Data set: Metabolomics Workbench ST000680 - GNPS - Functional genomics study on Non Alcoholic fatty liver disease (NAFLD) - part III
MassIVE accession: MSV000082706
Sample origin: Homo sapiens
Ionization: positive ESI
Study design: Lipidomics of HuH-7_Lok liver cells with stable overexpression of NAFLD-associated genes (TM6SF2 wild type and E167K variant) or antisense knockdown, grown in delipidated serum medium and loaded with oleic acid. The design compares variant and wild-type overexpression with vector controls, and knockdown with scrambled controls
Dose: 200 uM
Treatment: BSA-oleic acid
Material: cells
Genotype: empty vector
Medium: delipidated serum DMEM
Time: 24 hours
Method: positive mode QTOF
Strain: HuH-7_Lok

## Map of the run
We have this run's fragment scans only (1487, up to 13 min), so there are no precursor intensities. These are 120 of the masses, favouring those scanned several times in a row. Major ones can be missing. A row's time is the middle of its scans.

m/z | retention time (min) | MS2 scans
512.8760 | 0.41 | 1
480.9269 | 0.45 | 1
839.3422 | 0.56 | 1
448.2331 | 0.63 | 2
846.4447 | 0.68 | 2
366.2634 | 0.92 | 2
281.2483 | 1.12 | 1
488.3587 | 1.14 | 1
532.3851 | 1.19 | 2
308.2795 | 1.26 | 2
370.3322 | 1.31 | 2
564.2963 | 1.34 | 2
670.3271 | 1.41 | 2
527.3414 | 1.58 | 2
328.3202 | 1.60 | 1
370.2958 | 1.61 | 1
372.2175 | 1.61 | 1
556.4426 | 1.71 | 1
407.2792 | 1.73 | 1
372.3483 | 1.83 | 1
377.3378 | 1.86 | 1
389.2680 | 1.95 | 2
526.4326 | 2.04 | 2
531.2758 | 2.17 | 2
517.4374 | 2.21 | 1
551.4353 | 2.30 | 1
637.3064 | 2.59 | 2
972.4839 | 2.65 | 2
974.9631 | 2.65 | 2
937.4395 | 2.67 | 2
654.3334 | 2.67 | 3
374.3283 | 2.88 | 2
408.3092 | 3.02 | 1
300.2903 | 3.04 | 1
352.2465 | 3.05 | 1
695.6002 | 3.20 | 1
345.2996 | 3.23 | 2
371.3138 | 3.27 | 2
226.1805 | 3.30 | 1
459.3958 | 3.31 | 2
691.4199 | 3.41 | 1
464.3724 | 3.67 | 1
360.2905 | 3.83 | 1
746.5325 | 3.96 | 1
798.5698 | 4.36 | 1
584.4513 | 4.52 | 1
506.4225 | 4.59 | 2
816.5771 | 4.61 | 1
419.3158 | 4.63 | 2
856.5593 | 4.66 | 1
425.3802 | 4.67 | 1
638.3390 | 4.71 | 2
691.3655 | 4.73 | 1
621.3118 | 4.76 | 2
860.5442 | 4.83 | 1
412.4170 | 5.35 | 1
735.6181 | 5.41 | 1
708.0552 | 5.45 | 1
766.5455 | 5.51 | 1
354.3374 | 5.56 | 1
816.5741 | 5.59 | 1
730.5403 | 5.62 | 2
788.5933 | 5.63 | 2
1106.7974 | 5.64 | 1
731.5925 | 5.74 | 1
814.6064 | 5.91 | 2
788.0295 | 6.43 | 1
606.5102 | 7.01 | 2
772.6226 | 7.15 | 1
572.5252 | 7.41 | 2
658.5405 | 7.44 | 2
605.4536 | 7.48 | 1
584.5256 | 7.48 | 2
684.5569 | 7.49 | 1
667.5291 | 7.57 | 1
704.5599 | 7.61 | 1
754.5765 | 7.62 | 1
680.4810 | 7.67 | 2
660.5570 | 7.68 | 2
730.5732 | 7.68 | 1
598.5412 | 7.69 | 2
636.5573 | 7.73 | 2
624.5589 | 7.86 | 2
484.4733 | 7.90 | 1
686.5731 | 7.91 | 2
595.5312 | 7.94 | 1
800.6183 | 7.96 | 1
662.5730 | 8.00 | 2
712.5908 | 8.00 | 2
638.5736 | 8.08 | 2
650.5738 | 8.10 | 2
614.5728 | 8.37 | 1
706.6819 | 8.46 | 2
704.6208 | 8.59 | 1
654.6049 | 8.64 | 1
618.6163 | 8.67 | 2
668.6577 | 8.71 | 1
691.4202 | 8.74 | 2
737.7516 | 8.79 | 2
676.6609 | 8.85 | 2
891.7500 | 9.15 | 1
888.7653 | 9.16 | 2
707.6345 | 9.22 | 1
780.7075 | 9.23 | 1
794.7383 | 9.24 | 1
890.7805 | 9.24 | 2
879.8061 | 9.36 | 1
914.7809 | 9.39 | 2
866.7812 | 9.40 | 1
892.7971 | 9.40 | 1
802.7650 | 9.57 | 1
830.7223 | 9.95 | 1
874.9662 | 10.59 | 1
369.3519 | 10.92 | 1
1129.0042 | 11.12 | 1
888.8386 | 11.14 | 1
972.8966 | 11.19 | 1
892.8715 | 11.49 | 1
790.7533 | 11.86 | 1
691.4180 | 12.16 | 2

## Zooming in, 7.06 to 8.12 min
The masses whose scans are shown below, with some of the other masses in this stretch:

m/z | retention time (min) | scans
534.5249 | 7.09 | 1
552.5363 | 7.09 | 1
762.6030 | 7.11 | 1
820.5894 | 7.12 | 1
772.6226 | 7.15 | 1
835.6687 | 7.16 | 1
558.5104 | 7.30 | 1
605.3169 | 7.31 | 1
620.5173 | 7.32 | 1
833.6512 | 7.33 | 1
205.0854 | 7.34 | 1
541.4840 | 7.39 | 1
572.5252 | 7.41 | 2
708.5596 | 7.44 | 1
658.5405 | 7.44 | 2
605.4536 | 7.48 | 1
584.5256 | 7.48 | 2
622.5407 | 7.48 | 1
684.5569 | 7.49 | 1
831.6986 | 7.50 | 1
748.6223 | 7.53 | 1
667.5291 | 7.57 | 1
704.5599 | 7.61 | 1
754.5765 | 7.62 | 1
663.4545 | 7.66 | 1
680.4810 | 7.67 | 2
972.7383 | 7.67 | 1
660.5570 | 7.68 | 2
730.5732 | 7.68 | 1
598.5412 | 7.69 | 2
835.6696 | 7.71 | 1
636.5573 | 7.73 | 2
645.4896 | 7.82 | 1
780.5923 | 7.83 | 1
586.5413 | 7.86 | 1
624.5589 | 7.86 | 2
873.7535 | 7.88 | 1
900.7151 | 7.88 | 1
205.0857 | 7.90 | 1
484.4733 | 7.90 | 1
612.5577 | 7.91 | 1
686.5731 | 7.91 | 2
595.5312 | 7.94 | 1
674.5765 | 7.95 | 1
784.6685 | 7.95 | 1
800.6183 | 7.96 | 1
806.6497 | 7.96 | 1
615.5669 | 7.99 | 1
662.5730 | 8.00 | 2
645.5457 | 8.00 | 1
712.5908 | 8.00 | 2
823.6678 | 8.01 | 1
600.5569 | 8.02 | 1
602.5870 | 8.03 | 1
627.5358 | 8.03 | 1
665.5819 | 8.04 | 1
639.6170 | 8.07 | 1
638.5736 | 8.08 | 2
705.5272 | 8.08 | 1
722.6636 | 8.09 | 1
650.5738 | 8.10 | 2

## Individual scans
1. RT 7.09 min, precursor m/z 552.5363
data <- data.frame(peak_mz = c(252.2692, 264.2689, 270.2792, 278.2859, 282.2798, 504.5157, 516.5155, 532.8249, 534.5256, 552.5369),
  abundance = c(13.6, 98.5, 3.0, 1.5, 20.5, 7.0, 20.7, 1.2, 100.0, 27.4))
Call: Cer 18:1;O2/17:0, C35H69NO3, [M+H]+; ceramide by its class-specific fragments. Double-bond positions are not determined.
Peak assignments: 552.5369 = C35H70NO3+ (precursor); 534.5256 = C35H68NO2+; 516.5155 = C35H66NO+; 504.5157 = C34H66NO+; 282.2798 = C18H36NO+; 264.2689 = C18H34N+; 252.2692 = C17H34N+

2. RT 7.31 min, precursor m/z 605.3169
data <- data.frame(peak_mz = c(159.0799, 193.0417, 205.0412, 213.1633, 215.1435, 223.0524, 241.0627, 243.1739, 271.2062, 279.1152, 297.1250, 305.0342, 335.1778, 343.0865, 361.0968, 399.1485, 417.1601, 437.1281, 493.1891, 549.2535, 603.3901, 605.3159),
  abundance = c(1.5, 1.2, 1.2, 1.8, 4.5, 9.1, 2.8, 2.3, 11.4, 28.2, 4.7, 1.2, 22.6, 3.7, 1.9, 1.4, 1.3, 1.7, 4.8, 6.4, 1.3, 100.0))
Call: Level 3: C33H50O6P2 | [M+H]+ | Bis (2,4-di-tert-butylphenyl) pentaerythritol diphosphite or isomer | O1CC2(COP1Oc1ccc(C(C)(C)C)cc1C(C)(C)C)COP(Oc1ccc(C(C)(C)C)cc1C(C)(C)C)OC2.
Peak assignments: 605.3159 = C33H51O6P2+ (precursor); 335.1778 = C19H28O3P+; 271.2062 = C19H27O+; 243.1739 = C17H23O+; 223.0524 = C11H12O3P+; 215.1435 = C15H19O+; 213.1633 = C16H21+; 159.0799 = C11H11O+

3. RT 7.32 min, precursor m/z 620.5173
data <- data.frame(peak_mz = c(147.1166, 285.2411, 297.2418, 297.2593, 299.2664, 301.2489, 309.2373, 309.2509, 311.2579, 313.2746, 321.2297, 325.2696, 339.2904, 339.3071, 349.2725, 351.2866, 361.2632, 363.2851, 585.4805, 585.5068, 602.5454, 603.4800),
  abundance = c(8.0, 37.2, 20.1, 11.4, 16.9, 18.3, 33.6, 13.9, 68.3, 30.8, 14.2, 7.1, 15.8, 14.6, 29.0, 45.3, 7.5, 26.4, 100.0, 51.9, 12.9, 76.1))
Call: Precursor loses H2O + NH3 to 585.4805. Small ions: 147.1166 C11H15+.

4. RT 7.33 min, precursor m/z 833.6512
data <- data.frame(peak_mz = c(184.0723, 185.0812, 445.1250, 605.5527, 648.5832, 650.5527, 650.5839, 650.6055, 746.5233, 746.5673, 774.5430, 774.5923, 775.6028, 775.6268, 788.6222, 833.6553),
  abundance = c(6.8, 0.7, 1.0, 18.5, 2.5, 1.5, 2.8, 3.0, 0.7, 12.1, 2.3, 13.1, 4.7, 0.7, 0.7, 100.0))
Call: Likely the lipid SM 42:3;O2 (C47H91N2O6P, [M+Na]+). This scan alone may not settle the call.
Peak assignments: 833.6553 = C47H91N2NaO6P+ (precursor); 774.5923 = C45H84NaO6P+•; 746.5673 = C42H80N2NaO5P+•

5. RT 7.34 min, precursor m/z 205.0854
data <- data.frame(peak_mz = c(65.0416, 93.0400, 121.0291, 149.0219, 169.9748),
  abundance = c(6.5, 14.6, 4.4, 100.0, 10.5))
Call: Likely formula C12H12O3 ([M+H]+, ion C12H13O3+).

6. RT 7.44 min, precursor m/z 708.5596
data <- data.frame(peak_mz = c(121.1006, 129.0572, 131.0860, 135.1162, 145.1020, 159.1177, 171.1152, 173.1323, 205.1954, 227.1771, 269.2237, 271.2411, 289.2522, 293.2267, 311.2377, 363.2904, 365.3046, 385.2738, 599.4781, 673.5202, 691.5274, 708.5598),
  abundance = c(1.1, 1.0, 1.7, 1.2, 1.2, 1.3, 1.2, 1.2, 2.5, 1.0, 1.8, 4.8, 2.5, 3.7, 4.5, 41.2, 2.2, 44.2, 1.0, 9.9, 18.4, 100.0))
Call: DG 20:3_22:6, C45H70O5, [M+NH4]+; diacylglycerol by its class-specific fragments. Double-bond positions are not determined.
Peak assignments: 708.5598 = C45H74NO5+ (precursor); 691.5274 = C45H71O5+; 673.5202 = C45H69O4+; 385.2738 = C25H37O3+; 365.3046 = C23H41O3+; 363.2904 = C23H39O3+; 311.2377 = C22H31O+; 293.2267 = C22H29+; 289.2522 = C20H33O+; 271.2411 = C20H31+; 205.1954 = C15H25+

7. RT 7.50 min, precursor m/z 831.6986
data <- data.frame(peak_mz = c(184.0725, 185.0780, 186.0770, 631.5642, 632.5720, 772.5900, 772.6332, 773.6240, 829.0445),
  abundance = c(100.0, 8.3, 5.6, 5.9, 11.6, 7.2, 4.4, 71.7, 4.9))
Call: Tentative composition C47H96N2O7P+.
Peak assignments: 632.5720 = C37H79NO4P+; 184.0725 = C5H15NO4P+

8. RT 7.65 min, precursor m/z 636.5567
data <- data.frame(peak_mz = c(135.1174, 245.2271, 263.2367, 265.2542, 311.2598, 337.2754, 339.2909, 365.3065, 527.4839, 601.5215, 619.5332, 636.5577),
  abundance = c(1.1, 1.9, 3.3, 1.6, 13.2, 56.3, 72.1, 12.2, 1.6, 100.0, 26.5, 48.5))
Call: [M+NH4]+ of DG 18:1_18:2, C39H70O5 (rule-based lipid annotation).
Peak assignments: 636.5577 = C39H74NO5+ (precursor); 619.5332 = C39H71O5+; 601.5215 = C39H69O4+; 365.3065 = C23H41O3+; 339.2909 = C21H39O3+; 337.2754 = C21H37O3+

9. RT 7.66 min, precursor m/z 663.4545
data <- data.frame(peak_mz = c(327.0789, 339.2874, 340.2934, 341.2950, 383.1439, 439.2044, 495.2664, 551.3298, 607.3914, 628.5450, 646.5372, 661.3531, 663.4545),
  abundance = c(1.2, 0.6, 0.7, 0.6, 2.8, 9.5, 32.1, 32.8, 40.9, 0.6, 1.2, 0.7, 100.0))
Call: Neutral formula C42H63O4P ([M+H]+); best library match Tris(2,4-di-tert-butylphenyl)phosphate, SMILES CC(C)(C)c1ccc(OP(=O)(Oc2ccc(C(C)(C)C)cc2C(C)(C)C)Oc2ccc(C(C)(C)C)cc2C(C)(C)C)c(C(C)(C)C)c1. Compound class: Organic phosphoric acids and derivatives.
Peak assignments: 663.4545 = C42H64O4P+ (precursor); 607.3914 = C38H56O4P+; 551.3298 = C34H48O4P+; 495.2664 = C30H40O4P+; 439.2044 = C26H32O4P+

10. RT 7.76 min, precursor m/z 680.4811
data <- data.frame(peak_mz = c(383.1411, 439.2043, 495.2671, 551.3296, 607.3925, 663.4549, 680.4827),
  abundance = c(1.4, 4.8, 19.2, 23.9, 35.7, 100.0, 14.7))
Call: Appears at about the same time as scan 9, and the two masses fit one molecule, C42H63O4P, as [M+H]+ there and [M+NH4]+ here. [M+NH4]+ of C42H63O4P, probably Tris(2,4-di-tert-butylphenyl)phosphate, CC(C)(C)c1ccc(OP(=O)(Oc2ccc(C(C)(C)C)cc2C(C)(C)C)Oc2ccc(C(C)(C)C)cc2C(C)(C)C)c(C(C)(C)C)c1. Likely class: Organic phosphoric acids and derivatives.
Ranked candidates for C42H63O4P [M+NH4]+: 73% Tris(2,4-di-tert-butylphenyl)phosphate, CC(C)(C)c1ccc(OP(=O)(Oc2ccc(C(C)(C)C)cc2C(C)(C)C)Oc2ccc(C(C)(C)C)cc2C(C)(C)C)c(C(C)(C)C)c1; 4% tris(3,5-ditert-butylphenyl) phosphate, CC(C)(C)c1cc(OP(=O)(Oc2cc(C(C)(C)C)cc(C(C)(C)C)c2)Oc2cc(C(C)(C)C)cc(C(C)(C)C)c2)cc(C(C)(C)C)c1; 23% not listed
Peak assignments: 680.4827 = C42H67NO4P+ (precursor); 663.4549 = C42H64O4P+; 607.3925 = C38H56O4P+; 551.3296 = C34H48O4P+; 495.2671 = C30H40O4P+; 439.2043 = C26H32O4P+

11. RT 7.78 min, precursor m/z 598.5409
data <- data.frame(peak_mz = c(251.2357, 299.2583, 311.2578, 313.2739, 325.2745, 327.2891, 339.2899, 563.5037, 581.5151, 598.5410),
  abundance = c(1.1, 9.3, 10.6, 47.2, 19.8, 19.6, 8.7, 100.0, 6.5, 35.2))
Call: diacylglycerol; DG 33:1; C36H68O5; [M+NH4]+. Only the total of carbons and double bonds is known.
Peak assignments: 598.5410 = C36H72NO5+ (precursor); 581.5151 = C36H69O5+; 563.5037 = C36H67O4+; 339.2899 = C21H39O3+; 327.2891 = C20H39O3+; 325.2745 = C20H37O3+; 313.2739 = C19H37O3+; 311.2578 = C19H35O3+; 299.2583 = C18H35O3+

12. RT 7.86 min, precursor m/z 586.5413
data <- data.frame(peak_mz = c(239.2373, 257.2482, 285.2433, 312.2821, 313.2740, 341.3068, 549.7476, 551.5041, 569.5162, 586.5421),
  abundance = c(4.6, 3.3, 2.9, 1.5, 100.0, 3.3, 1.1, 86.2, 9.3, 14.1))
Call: DG 16:0_16:0, C35H68O5, [M+NH4]+; diacylglycerol by its class-specific fragments.
Peak assignments: 586.5421 = C35H72NO5+ (precursor); 569.5162 = C35H69O5+; 551.5041 = C35H67O4+; 313.2740 = C19H37O3+; 239.2373 = C16H31O+

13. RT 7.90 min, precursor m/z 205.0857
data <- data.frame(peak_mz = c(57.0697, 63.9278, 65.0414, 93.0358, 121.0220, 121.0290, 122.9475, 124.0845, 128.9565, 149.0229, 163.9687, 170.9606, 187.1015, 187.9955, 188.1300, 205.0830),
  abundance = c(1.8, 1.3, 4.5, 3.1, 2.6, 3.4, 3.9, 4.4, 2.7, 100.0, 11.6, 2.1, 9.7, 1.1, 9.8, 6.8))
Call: [M+H-H2O]+ of C12H14O4; probably Monobutyl phthalate, CCCCOC(=O)c1ccccc1C(=O)O or a near isomer. Likely class: Benzene and substituted derivatives.
Ranked candidates for C12H14O4 [M+H-H2O]+: 38% Monobutyl phthalate, CCCCOC(=O)c1ccccc1C(=O)O; 62% not listed
Peak assignments: 149.0229 = C8H5O3+

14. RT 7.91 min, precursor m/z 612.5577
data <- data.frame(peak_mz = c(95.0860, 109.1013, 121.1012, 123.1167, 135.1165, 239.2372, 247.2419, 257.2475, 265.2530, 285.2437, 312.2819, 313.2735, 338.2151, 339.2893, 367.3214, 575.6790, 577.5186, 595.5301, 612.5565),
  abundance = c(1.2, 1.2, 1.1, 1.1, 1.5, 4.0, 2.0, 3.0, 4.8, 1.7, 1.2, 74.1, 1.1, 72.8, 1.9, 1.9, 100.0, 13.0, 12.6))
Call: Fragments are those of a diacylglycerol. Mass fits DG 16:0_18:1, C37H70O5, as [M+NH4]+.
Peak assignments: 612.5565 = C37H74NO5+ (precursor); 595.5301 = C37H71O5+; 577.5186 = C37H69O4+; 339.2893 = C21H39O3+; 313.2735 = C19H37O3+; 265.2530 = C18H33O+

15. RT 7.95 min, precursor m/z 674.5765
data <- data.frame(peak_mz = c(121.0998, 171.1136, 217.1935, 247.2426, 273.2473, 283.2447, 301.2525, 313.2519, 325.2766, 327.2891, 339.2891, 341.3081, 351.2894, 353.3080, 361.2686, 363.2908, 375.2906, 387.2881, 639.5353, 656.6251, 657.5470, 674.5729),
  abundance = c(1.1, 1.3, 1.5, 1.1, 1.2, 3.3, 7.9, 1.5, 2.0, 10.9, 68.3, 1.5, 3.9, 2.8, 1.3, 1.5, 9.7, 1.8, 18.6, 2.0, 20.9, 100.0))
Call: Likely formula C42H72O5 ([M+NH4]+, ion C42H76NO5+). Likely class: Glycerolipids.
Peak assignments: 674.5729 = C42H76NO5+ (precursor); 657.5470 = C42H73O5+; 639.5353 = C42H71O4+; 375.2906 = C24H39O3+; 351.2894 = C22H39O3+; 339.2891 = C21H39O3+; 327.2891 = C20H39O3+; 301.2525 = C21H33O+

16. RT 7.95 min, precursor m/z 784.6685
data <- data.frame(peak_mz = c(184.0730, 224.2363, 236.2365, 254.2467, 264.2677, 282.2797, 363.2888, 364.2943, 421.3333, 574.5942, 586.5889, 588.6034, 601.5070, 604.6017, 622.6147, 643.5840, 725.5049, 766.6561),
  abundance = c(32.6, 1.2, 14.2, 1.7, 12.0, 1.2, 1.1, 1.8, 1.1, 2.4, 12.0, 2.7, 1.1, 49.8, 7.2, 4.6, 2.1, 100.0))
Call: Precursor loses H2O to 766.6561, C6H12O6 to 604.6017.

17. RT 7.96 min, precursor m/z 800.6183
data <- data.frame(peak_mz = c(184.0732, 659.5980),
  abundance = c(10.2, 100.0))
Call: The ion is C45H87NO8P+. Likely class: Glycerophospholipids.
Peak assignments: 659.5980 = C43H79O4+; 184.0732 = C5H15NO4P+

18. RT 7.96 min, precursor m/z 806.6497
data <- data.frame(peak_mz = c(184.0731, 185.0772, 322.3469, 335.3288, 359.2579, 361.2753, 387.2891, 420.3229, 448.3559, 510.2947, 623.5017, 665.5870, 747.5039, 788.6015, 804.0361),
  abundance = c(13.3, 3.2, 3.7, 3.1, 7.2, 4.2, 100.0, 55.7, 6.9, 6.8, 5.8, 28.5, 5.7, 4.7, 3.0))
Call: Lipid HexCer 40:1;O2 (C46H89NO8, [M+Na]+); chains and positions are not fixed. This ion alone may not settle the call.
Peak assignments: 361.2753 = C23H37O3+; 359.2579 = C23H35O3+

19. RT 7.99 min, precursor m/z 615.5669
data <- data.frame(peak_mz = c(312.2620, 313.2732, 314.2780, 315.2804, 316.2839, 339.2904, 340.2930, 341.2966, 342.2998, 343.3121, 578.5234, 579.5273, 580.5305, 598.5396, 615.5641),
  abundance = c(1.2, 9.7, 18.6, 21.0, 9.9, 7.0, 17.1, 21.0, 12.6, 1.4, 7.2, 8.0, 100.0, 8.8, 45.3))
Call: Precursor loses H2O + NH3 to 580.5305. Tentative formulas, best first: C36H75N2O5+, score 0.86. Top candidate: [M+NH4]+ of C36H71NO5. If C36H75N2O5+: fragment formulas: 598.5396 C36H72NO5+, 580.5305 C36H70NO4+, 342.2998 C20H40NO3+, 315.2804 C21H35N2+, 313.2732 C19H37O3+.

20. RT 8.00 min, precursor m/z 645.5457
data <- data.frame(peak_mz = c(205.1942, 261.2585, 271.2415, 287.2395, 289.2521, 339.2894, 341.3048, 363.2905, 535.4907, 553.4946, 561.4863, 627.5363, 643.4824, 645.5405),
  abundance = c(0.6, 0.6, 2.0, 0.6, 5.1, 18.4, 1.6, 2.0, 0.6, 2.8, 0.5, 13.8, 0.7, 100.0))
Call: Likely formula C41H72O5 ([M+H]+, ion C41H73O5+). Likely class: Glycerolipids.
Peak assignments: 645.5405 = C41H73O5+ (precursor); 627.5363 = C41H71O4+; 553.4946 = C38H65O2+; 363.2905 = C23H39O3+; 341.3048 = C21H41O3+; 339.2894 = C21H39O3+; 289.2521 = C20H33O+; 271.2415 = C20H31+

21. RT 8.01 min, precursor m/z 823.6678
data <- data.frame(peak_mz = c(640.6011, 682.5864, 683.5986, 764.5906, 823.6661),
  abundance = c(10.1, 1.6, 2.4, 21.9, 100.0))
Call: Likely formula C46H93N2O6P ([M+Na]+, ion C46H93N2NaO6P+). Likely class: Sphingolipids.
Peak assignments: 823.6661 = C46H93N2NaO6P+ (precursor); 764.5906 = C43H84NNaO6P+

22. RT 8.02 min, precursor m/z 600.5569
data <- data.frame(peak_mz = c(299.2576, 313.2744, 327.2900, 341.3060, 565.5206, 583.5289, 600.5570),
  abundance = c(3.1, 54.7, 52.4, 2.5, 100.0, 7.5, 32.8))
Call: Lipid: DG 16:0_17:0 (C36H70O5, [M+NH4]+). Branching and the place of the chain on the backbone are not determined.
Peak assignments: 600.5570 = C36H74NO5+ (precursor); 583.5289 = C36H71O5+; 565.5206 = C36H69O4+; 327.2900 = C20H39O3+; 313.2744 = C19H37O3+

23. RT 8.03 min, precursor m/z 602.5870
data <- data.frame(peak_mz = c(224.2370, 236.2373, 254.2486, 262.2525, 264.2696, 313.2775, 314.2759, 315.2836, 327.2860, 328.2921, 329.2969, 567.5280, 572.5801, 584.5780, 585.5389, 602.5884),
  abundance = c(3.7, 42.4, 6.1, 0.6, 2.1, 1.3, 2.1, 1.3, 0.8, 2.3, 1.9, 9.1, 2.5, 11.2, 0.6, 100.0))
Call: The ion is C40H76NO2+. Likely class: Sphingolipids.
Peak assignments: 602.5884 = C40H76NO2+ (precursor); 584.5780 = C40H74NO+; 264.2696 = C18H34N+; 254.2486 = C16H32NO+; 236.2373 = C16H30N+; 224.2370 = C15H30N+

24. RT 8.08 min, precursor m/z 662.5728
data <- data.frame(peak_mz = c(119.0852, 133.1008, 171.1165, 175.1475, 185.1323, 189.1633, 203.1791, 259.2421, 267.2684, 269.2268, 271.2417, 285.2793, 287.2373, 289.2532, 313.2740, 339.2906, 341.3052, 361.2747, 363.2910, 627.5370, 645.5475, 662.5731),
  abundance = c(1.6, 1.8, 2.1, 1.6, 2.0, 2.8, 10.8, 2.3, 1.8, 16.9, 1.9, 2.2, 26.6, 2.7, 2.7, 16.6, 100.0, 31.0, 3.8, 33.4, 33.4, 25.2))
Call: Elutes with scan 20, and together they fit one molecule, C41H72O5, as [M+H]+ there and [M+NH4]+ here. diacylglycerol; DG 18:0_20:4; C41H72O5; [M+NH4]+.
Peak assignments: 662.5731 = C41H76NO5+ (precursor); 645.5475 = C41H73O5+; 627.5370 = C41H71O4+; 361.2747 = C23H37O3+; 341.3052 = C21H41O3+; 339.2906 = C21H39O3+; 287.2373 = C20H31O+; 269.2268 = C20H29+; 203.1791 = C15H23+

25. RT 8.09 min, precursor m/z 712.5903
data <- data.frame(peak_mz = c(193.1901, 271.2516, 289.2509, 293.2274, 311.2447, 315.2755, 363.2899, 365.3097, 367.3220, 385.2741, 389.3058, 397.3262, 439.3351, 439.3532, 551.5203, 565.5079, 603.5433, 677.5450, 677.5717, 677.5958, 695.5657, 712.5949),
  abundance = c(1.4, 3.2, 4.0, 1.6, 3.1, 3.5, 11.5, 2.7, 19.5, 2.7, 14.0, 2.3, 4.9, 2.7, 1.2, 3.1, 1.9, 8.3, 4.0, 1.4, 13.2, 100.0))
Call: Formula only (level 4): ion C45H78NO5+; adduct uncertain.
Peak assignments: 712.5949 = C45H78NO5+ (precursor); 677.5717 = C45H75NO3+•; 551.5203 = C39H67O+; 389.3058 = C25H41O3+; 385.2741 = C25H37O3+; 367.3220 = C23H43O3+; 365.3097 = C26H39N+•; 363.2899 = C23H39O3+; 293.2274 = C22H29+; 289.2509 = C20H33O+

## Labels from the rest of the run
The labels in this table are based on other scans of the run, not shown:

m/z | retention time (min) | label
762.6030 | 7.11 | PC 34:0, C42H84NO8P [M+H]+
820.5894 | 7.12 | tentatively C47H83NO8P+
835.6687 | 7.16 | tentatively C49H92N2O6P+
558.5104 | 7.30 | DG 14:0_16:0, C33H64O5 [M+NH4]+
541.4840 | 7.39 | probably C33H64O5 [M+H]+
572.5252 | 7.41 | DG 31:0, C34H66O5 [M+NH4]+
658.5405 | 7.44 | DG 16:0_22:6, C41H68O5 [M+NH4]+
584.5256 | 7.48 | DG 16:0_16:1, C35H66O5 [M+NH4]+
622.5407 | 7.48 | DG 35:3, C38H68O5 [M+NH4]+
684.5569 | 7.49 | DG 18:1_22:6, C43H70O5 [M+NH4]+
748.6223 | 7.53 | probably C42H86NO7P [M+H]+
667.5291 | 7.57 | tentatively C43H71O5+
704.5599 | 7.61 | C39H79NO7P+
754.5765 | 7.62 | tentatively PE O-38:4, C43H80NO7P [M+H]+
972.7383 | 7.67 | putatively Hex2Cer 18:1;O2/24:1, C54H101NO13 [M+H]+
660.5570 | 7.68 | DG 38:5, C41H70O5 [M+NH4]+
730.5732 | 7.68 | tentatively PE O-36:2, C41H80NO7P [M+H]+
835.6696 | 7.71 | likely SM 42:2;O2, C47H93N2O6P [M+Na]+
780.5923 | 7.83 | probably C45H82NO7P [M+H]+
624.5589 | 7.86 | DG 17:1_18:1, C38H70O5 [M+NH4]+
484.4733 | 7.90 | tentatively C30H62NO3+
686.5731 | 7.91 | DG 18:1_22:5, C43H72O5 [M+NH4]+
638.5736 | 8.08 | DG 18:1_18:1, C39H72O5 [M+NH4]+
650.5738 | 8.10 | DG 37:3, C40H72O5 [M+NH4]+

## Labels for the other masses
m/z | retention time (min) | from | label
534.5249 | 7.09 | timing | probably [M+H-H2O]+ of the molecule that gives 552.5363 (Cer 18:1;O2/17:0)
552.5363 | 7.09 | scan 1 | Cer 18:1;O2/17:0, C35H69NO3 [M+H]+
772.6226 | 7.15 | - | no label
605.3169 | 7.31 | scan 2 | tentatively Bis (2,4-di-tert-butylphenyl) pentaerythritol diphosphite or an isomer, C33H50O6P2 [M+H]+, usually a lab contaminant
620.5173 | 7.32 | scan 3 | no label
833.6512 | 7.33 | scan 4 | likely SM 42:3;O2, C47H91N2O6P [M+Na]+
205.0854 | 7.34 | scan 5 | probably C12H12O3 [M+H]+
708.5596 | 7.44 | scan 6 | DG 20:3_22:6, C45H70O5 [M+NH4]+
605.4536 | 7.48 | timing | probably [M+K]+ of the molecule that gives 584.5256 (DG 16:0_16:1)
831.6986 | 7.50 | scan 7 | tentatively C47H96N2O7P+
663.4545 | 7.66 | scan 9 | putatively Tris(2,4-di-tert-butylphenyl)phosphate, C42H63O4P [M+H]+, usually a lab contaminant
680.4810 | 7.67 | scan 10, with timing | probably [M+NH4]+ of the molecule that gives 663.4545 (putatively Tris(2,4-di-tert-butylphenyl)phosphate), usually a lab contaminant
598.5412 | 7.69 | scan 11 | DG 33:1, C36H68O5 [M+NH4]+
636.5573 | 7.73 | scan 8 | DG 18:1_18:2, C39H70O5 [M+NH4]+
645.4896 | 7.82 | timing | probably [M+K]+ of the molecule that gives 624.5589 (DG 17:1_18:1)
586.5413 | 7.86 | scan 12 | DG 16:0_16:0, C35H68O5 [M+NH4]+
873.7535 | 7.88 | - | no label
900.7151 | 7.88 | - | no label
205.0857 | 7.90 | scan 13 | likely Monobutyl phthalate or an isomer, C12H14O4 [M+H-H2O]+, usually a lab contaminant
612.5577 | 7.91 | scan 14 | DG 16:0_18:1, C37H70O5 [M+NH4]+
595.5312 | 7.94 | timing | probably [M+H]+ of the molecule that gives 612.5577 (DG 16:0_18:1)
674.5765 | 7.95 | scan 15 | probably C42H72O5 [M+NH4]+
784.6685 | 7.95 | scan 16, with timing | probably [M+H]+ of the molecule that gives 806.6497 (likely HexCer 40:1;O2)
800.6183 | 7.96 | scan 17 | C45H87NO8P+
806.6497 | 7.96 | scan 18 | likely HexCer 40:1;O2, C46H89NO8 [M+Na]+
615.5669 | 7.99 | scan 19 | no label
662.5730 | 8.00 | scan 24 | DG 18:0_20:4, C41H72O5 [M+NH4]+
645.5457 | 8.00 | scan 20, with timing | probably [M+H]+ of the molecule that gives 662.5730 (DG 18:0_20:4)
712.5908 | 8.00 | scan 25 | C45H78NO5+
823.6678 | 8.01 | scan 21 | probably C46H93N2O6P [M+Na]+
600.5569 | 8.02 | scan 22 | DG 16:0_17:0, C36H70O5 [M+NH4]+
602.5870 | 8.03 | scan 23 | C40H76NO2+
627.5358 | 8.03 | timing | probably [M+H-H2O]+ of the molecule that gives 662.5730 (DG 18:0_20:4)
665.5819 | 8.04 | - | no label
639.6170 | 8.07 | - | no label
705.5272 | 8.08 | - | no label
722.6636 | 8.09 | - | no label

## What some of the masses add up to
- At 7.09 min, 2 masses probably come from one molecule, Cer 18:1;O2/17:0 (C35H69NO3): 552.5363 [M+H]+ and 534.5249 [M+H-H2O]+.
- At 7.48 min, 2 masses probably come from one molecule, DG 16:0_16:1 (C35H66O5): 584.5256 [M+NH4]+ and 605.4536 [M+K]+.
- At 7.66 min, 2 masses probably come from one molecule, putatively Tris(2,4-di-tert-butylphenyl)phosphate (C42H63O4P), usually a lab contaminant: 663.4545 [M+H]+ and 680.4810 [M+NH4]+.
- At 7.86 min, 2 masses probably come from one molecule, DG 17:1_18:1 (C38H70O5): 624.5589 [M+NH4]+ and 645.4896 [M+K]+.
- At 7.91 min, 2 masses probably come from one molecule, DG 16:0_18:1 (C37H70O5): 612.5577 [M+NH4]+ and 595.5312 [M+H]+.
- At 7.96 min, 2 masses probably come from one molecule, likely HexCer 40:1;O2 (C46H89NO8): 806.6497 [M+Na]+ and 784.6685 [M+H]+.
- At 8.00 min, 3 masses probably come from one molecule, DG 18:0_20:4 (C41H72O5): 662.5730 [M+NH4]+, 645.5457 [M+H]+ and 627.5358 [M+H-H2O]+.